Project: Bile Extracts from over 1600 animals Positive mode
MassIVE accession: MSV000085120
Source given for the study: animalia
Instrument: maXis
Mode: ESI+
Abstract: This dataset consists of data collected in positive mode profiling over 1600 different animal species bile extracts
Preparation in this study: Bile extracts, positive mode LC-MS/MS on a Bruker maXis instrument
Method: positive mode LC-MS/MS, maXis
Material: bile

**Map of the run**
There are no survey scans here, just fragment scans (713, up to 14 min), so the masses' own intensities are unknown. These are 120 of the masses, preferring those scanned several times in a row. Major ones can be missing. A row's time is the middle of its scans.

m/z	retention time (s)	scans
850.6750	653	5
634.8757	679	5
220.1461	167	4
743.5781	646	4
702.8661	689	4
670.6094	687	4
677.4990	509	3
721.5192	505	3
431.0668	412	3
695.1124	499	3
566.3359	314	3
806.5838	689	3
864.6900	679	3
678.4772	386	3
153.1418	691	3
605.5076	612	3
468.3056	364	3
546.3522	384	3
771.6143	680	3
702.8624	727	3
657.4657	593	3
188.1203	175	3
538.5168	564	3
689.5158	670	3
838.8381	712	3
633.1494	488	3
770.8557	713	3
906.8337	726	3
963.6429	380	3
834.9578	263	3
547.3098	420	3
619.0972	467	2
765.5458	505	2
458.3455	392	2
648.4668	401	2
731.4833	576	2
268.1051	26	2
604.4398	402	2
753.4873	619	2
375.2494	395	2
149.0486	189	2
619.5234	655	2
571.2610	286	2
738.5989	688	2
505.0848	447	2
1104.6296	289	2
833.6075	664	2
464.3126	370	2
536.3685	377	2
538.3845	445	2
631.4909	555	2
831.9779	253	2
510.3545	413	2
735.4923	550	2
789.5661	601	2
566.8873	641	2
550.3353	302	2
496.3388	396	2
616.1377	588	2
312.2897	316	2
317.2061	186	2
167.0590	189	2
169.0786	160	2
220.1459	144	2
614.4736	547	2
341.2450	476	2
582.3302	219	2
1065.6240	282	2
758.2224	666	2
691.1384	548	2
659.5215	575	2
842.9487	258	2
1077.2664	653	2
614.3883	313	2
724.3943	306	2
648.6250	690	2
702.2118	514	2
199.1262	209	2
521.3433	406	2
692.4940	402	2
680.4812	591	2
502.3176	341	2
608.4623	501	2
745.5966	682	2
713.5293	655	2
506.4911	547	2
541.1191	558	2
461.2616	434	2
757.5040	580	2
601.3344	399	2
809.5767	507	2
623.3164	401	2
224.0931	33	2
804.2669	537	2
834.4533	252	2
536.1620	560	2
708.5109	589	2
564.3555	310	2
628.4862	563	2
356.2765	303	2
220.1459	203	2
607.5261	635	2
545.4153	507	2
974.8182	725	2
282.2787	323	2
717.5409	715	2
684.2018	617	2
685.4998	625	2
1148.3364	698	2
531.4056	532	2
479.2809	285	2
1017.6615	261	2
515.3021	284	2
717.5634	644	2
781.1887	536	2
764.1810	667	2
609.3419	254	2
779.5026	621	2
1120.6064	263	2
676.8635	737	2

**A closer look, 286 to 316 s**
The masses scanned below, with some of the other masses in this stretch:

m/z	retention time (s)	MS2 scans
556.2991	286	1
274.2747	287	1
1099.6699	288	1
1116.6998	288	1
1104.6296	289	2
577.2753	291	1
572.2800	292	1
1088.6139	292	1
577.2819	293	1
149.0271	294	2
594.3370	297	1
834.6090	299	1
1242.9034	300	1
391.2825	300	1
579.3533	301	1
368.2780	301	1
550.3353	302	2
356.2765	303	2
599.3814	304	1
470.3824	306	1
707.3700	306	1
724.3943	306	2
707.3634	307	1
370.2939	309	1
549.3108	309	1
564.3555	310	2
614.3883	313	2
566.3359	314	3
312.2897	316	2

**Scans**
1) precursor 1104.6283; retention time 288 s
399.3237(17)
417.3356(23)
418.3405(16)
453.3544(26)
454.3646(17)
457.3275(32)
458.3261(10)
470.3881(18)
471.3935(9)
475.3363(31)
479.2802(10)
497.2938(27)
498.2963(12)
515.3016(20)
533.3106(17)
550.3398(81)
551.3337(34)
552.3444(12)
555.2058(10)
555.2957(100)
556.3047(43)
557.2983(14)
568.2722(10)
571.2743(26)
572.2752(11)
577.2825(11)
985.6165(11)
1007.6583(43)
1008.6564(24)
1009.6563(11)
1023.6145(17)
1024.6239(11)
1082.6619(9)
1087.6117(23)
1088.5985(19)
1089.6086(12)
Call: Composition C54H99NNaO16S2+; not identified further. Another ion of the same compound would help confirm this.
Peak formulas, by exact mass:
  1087.6117 C54H96NaO16S2+
  1088.5985 C53H95NNaO16S2+

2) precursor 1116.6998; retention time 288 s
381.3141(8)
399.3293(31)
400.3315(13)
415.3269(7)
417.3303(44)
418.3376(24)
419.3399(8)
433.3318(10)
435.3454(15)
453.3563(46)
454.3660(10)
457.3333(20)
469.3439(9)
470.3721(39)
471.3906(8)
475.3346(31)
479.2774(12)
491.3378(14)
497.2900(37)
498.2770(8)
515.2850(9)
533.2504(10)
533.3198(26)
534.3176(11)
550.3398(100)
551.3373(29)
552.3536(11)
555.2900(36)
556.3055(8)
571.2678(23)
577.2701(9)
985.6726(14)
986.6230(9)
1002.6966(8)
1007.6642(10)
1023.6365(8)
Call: Ion formula probably C58H103N2O14S2+. The selected precursor is its M+1 isotope peak.

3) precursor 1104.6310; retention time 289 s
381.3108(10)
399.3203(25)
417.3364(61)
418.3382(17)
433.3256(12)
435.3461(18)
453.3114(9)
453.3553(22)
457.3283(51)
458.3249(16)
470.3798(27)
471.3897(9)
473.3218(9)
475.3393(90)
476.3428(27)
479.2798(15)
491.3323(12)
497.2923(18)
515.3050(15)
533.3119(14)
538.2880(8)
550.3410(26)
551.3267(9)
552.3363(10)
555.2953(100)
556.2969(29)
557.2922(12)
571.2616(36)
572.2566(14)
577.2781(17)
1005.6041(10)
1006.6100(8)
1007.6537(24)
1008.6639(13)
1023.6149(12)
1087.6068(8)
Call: Composition C54H99NNaO16S2+; not identified further. Another ion of the same compound would help confirm this.
Peak formulas, by exact mass:
  399.3203 C25H44NaO2+
  471.3897 C28H55O3S+
  1087.6068 C54H96NaO16S2+

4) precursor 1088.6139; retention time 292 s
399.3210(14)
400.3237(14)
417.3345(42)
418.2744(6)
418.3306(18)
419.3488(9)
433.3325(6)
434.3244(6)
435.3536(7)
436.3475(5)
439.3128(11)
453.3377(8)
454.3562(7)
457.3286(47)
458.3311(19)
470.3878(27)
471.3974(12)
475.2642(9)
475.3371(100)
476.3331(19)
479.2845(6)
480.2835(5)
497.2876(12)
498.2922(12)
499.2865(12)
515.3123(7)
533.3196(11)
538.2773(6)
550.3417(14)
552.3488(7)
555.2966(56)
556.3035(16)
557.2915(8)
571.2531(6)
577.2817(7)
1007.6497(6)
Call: Composition C54H96NaO16S2+; not identified further. The selected precursor is its M+1 isotope peak.

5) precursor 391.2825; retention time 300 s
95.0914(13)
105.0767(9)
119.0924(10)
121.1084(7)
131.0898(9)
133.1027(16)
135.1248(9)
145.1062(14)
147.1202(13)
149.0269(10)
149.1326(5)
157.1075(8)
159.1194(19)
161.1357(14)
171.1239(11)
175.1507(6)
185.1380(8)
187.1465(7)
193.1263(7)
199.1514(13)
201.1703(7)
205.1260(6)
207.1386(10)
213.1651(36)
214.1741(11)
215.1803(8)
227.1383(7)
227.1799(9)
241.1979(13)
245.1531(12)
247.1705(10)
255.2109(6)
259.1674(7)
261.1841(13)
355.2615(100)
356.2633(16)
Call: Composition C24H39O4+; not identified further. Likely class: Steroids and steroid derivatives. A better scan would help confirm this.
Peak formulas, by exact mass:
  133.1027 C10H13+
  149.1326 C11H17+
  187.1465 C14H19+
  207.1386 C13H19O2+
  213.1651 C16H21+
  215.1803 C16H23+
  227.1799 C17H23+
  245.1531 C16H21O2+
  247.1705 C16H23O2+
  255.2109 C19H27+
  259.1674 C17H23O2+
  261.1841 C17H25O2+
  355.2615 C24H35O2+
Possible structures for C24H38O4 [M+H]+ (probability):
  7alpha-hydroxy-3-oxo-5beta-cholan-24-oate, CC(CCC(=O)O)C1CCC2C3C(O)CC4CC(=O)CCC4(C)C3CCC12C 0.07
  12alpha-hydroxy-3-oxo-5beta-cholan-24-oate, CC(CCC(=O)O)C1CCC2C3CCC4CC(=O)CCC4(C)C3CC(O)C12C 0.04
  3a,7k-chenodeoxy-cholic-acid, CC(CCC(=O)O)C1CCC2C3C(=O)CC4CC(O)CCC4(C)C3CCC12C 0.04
  none of these 0.85

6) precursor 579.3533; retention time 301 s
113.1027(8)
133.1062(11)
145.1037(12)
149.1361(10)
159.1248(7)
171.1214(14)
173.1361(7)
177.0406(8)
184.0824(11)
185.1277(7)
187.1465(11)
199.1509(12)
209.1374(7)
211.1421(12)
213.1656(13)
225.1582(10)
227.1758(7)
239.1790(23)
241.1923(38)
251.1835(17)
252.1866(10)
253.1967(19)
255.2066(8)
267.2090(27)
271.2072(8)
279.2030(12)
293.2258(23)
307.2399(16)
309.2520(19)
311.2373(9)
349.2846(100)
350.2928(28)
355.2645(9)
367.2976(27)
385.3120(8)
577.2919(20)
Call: Ion formula probably C32H51O9+.
Peak formulas, by exact mass:
  177.0406 C6H9O6+
  187.1465 C14H19+
  209.1374 C9H21O5+
  213.1656 C16H21+
  239.1790 C18H23+
  241.1923 C18H25+
  251.1835 C12H27O5+
  253.1967 C19H25+
  267.2090 C20H27+
  271.2072 C19H27O+
  293.2258 C22H29+
  307.2399 C23H31+
  311.2373 C22H31O+
  349.2846 C26H37+
  355.2645 C24H35O2+
  367.2976 C26H39O+
  385.3120 C26H41O2+

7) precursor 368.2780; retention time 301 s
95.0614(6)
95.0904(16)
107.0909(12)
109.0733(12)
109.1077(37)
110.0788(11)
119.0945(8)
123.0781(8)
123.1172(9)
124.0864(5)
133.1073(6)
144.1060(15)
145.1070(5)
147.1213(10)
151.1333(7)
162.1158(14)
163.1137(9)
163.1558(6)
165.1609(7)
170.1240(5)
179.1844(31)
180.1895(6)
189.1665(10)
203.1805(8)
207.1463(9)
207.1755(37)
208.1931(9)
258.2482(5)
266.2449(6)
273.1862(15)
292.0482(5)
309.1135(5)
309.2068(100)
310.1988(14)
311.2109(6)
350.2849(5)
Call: Ion formula probably C21H38NO4+. Likely class: Fatty Acyls.
Peak formulas, by exact mass:
  123.1172 C9H15+
  203.1805 C15H23+
  207.1755 C14H23O+
  266.2449 C17H32NO+
  273.1862 C18H25O2+
  309.2068 C18H29O4+
  310.1988 C17H28NO4+

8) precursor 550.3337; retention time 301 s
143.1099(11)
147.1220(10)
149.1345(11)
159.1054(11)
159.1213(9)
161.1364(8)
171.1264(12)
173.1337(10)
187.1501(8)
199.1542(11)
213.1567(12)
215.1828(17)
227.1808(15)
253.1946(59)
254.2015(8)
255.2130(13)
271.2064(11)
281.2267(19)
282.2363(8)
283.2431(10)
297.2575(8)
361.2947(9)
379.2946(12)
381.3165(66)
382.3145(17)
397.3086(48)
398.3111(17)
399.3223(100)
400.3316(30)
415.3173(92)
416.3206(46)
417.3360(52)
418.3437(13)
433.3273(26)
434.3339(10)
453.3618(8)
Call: Composition C27H52NO8S+; not identified further.
Peak formulas, by exact mass:
  159.1213 C9H19S+
  161.1364 C9H21S+
  187.1501 C11H23S+
  215.1828 C13H27S+
  253.1946 C19H25+
  381.3165 C24H45OS+
  382.3145 C23H44NOS+
  397.3086 C24H45O2S+
  417.3360 C24H49O3S+
  434.3339 C23H48NO4S+
  453.3618 C27H49O5+

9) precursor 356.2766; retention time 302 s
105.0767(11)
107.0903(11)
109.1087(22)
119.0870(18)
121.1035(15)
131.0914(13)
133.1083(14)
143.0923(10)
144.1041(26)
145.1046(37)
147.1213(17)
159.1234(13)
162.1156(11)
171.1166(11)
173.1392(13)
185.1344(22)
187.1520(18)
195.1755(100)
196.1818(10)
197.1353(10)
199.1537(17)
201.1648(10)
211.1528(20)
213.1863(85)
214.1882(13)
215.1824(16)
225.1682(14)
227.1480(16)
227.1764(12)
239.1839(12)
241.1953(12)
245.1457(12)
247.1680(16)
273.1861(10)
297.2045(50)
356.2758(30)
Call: Tentatively the lipid CAR 13:1 (C20H37NO4, [M+H]+).

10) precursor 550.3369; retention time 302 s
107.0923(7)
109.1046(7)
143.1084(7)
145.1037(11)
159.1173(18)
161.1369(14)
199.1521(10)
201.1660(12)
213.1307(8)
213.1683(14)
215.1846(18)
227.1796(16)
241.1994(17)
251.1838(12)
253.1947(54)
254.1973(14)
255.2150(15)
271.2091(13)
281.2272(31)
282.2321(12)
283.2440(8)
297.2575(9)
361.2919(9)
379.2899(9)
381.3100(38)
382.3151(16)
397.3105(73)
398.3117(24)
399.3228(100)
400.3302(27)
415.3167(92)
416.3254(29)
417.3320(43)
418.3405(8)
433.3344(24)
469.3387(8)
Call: Composition C27H52NO8S+; not identified further. Likely class: Steroids and steroid derivatives.
Peak formulas, by exact mass:
  145.1037 C8H17S+
  159.1173 C12H15+
  161.1369 C9H21S+
  199.1521 C12H23S+
  201.1660 C12H25S+
  213.1307 C12H21OS+
  213.1683 C13H25S+
  215.1846 C13H27S+
  227.1796 C17H23+
  241.1994 C15H29S+
  253.1947 C19H25+
  255.2150 C16H31S+
  271.2091 C16H31OS+
  397.3105 C24H45O2S+
  433.3344 C24H49O4S+

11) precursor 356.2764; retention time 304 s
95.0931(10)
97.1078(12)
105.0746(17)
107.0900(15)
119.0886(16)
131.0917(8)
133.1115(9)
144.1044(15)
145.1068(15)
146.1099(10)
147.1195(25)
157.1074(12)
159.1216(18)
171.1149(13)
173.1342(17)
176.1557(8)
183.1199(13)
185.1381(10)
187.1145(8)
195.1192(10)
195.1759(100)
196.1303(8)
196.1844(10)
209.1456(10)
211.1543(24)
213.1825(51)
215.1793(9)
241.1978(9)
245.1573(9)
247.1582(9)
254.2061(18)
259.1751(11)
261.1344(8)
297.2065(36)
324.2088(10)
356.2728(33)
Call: Ion C20H38NO4+, likely [M+H]+ of C20H37NO4; structure open. Likely class: Fatty Acyls. A better scan would help confirm this.
Peak formulas, by exact mass:
  171.1149 C13H15+
  173.1342 C13H17+
  195.1759 C13H23O+
  213.1825 C13H25O2+
  297.2065 C17H29O4+

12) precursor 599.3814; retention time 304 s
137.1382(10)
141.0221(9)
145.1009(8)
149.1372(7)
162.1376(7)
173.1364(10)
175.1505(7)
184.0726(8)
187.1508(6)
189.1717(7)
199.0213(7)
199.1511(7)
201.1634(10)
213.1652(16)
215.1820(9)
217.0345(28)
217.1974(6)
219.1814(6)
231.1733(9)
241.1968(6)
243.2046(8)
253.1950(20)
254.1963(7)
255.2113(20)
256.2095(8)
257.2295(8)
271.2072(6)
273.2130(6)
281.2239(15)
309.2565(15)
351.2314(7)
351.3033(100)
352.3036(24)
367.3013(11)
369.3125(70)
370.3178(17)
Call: Ion C32H55O10+, likely [M+H]+ of C32H54O10; structure open. A better scan would help confirm this.
Peak formulas, by exact mass:
  145.1009 C11H13+
  199.0213 C8H7O6+
  201.1634 C15H21+
  213.1652 C16H21+
  217.0345 C8H9O7+
  231.1733 C16H23O+
  241.1968 C18H25+
  253.1950 C19H25+
  255.2113 C19H27+
  271.2072 C19H27O+
  281.2239 C21H29+
  309.2565 C23H33+
  369.3125 C26H41O+

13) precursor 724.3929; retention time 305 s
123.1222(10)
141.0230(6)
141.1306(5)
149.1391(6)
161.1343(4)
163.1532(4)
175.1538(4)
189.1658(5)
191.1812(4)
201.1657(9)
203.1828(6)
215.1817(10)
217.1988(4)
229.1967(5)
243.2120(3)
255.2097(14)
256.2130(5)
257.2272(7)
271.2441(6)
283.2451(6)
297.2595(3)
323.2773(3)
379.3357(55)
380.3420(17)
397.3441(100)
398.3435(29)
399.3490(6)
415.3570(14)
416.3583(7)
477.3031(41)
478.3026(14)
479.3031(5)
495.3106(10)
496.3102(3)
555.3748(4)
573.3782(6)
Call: Ion formula probably C34H62NO13S+.
Peak formulas, by exact mass:
  141.0230 C3H9O4S+
  161.1343 C9H21S+
  189.1658 C11H25S+
  203.1828 C12H27S+
  215.1817 C13H27S+
  217.1988 C13H29S+
  255.2097 C19H27+
  283.2451 C18H35S+
  397.3441 C28H45O+
  477.3031 C24H45O9+
  478.3026 C23H44NO9+

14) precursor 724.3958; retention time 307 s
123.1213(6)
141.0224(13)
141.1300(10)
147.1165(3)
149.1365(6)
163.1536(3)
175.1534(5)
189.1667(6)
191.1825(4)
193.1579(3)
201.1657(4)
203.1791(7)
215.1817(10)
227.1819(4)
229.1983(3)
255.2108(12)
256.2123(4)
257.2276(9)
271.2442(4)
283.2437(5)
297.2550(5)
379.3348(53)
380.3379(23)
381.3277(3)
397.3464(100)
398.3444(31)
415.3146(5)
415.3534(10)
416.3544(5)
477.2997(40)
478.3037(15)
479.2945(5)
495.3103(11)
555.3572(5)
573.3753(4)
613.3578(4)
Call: Ion formula probably C34H62NO13S+.
Peak formulas, by exact mass:
  141.0224 C3H9O4S+
  189.1667 C11H25S+
  203.1791 C15H23+
  215.1817 C13H27S+
  227.1819 C14H27S+
  297.2550 C22H33+
  415.3534 C28H47O2+
  477.2997 C24H45O9+
  479.2945 C27H43O7+
  573.3753 C31H57O7S+

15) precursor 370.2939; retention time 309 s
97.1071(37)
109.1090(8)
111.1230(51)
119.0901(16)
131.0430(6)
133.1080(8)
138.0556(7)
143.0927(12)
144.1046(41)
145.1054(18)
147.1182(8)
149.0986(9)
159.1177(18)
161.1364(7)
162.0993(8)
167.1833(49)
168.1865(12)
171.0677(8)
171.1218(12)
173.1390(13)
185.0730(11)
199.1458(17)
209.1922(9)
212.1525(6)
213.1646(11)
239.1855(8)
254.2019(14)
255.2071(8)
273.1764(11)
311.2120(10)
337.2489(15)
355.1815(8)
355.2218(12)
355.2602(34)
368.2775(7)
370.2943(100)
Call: Composition C21H40NO4+; not identified further. A better scan would help confirm this. Much of the strong signal is not assigned to this ion.

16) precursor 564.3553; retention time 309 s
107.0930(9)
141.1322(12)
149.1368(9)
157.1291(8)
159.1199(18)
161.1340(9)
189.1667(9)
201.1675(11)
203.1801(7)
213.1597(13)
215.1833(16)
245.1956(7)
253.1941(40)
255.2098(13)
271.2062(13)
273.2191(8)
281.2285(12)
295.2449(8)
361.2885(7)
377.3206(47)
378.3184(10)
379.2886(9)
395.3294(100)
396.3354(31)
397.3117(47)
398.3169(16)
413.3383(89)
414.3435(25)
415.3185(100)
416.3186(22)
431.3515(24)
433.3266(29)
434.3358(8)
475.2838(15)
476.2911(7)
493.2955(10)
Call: Composition C28H54NO8S+; not identified further. A better scan would help confirm this.
Peak formulas, by exact mass:
  159.1199 C9H19S+
  189.1667 C11H25S+
  201.1675 C12H25S+
  215.1833 C13H27S+
  245.1956 C14H29OS+
  253.1941 C19H25+
  255.2098 C19H27+
  273.2191 C19H29O+
  377.3206 C25H45S+
  379.2886 C20H43O4S+
  395.3294 C25H47OS+
  431.3515 C25H51O3S+
  433.3266 C27H45O4+
  475.2838 C28H43O4S+
  493.2955 C28H45O5S+

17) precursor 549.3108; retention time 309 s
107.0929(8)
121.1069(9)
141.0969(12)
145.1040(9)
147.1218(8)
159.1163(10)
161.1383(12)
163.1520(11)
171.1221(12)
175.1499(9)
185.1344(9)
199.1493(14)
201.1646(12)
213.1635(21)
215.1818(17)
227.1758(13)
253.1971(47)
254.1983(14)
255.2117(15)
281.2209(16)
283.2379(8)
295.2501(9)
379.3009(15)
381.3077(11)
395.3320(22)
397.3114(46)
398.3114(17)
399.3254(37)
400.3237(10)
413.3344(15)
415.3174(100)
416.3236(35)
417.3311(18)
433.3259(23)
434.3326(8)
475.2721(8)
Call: Ion C27H49O9S+, likely [M+H]+ of C27H48O9S; structure open. Much of the strong signal is not assigned to this ion.

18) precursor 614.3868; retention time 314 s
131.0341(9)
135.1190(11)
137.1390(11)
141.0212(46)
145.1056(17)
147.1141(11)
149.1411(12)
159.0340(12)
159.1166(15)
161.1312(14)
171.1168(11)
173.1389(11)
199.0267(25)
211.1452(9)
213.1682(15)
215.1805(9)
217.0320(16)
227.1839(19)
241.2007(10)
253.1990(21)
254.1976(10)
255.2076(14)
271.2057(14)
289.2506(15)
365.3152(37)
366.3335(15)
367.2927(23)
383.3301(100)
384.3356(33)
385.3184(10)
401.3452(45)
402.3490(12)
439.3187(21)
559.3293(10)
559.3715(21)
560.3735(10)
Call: Ion formula probably C32H56NO10+. Another ion of the same compound would help confirm this.
Peak formulas, by exact mass:
  131.0341 C5H7O4+
  159.1166 C12H15+
  161.1312 C12H17+
  171.1168 C13H15+
  215.1805 C16H23+
  217.0320 C8H9O7+
  255.2076 C19H27+
  271.2057 C19H27O+
  289.2506 C20H33O+
  366.3335 C23H44NO2+
  383.3301 C27H43O+
  401.3452 C27H45O2+
  439.3187 C29H43O3+

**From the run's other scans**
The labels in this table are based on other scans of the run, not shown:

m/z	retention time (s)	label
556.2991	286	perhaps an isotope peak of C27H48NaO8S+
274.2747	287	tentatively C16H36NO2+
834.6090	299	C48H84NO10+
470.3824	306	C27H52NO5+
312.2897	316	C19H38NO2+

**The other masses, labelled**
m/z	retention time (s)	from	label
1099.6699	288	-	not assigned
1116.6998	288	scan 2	perhaps an isotope peak of C58H103N2O14S2+
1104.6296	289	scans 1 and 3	probably C54H99NNaO16S2+
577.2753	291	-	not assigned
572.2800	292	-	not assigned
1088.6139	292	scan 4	perhaps an isotope peak of C54H96NaO16S2+
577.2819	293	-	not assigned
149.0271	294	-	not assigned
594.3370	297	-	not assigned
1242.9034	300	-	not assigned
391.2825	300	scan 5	probably C24H39O4+
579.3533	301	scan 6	tentatively C32H51O9+
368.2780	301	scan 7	tentatively C21H38NO4+
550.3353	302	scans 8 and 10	C27H52NO8S+
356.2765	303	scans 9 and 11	tentatively CAR 13:1, C20H37NO4 [M+H]+
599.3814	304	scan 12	probably C32H54O10 [M+H]+
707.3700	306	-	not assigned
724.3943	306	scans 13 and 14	tentatively C34H62NO13S+
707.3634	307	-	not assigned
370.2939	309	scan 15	probably C21H40NO4+ (the spectrum may be mixed)
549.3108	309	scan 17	probably C27H48O9S [M+H]+ (the spectrum may be mixed)
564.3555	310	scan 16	probably C28H54NO8S+
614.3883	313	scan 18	tentatively C32H56NO10+
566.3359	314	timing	probably [M+NH4]+ of the molecule that gives 549.3108 (C27H48O9S)

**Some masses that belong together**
- At 309 s, 2 masses probably come from one molecule, C27H48O9S: 549.3108 [M+H]+ and 566.3359 [M+NH4]+.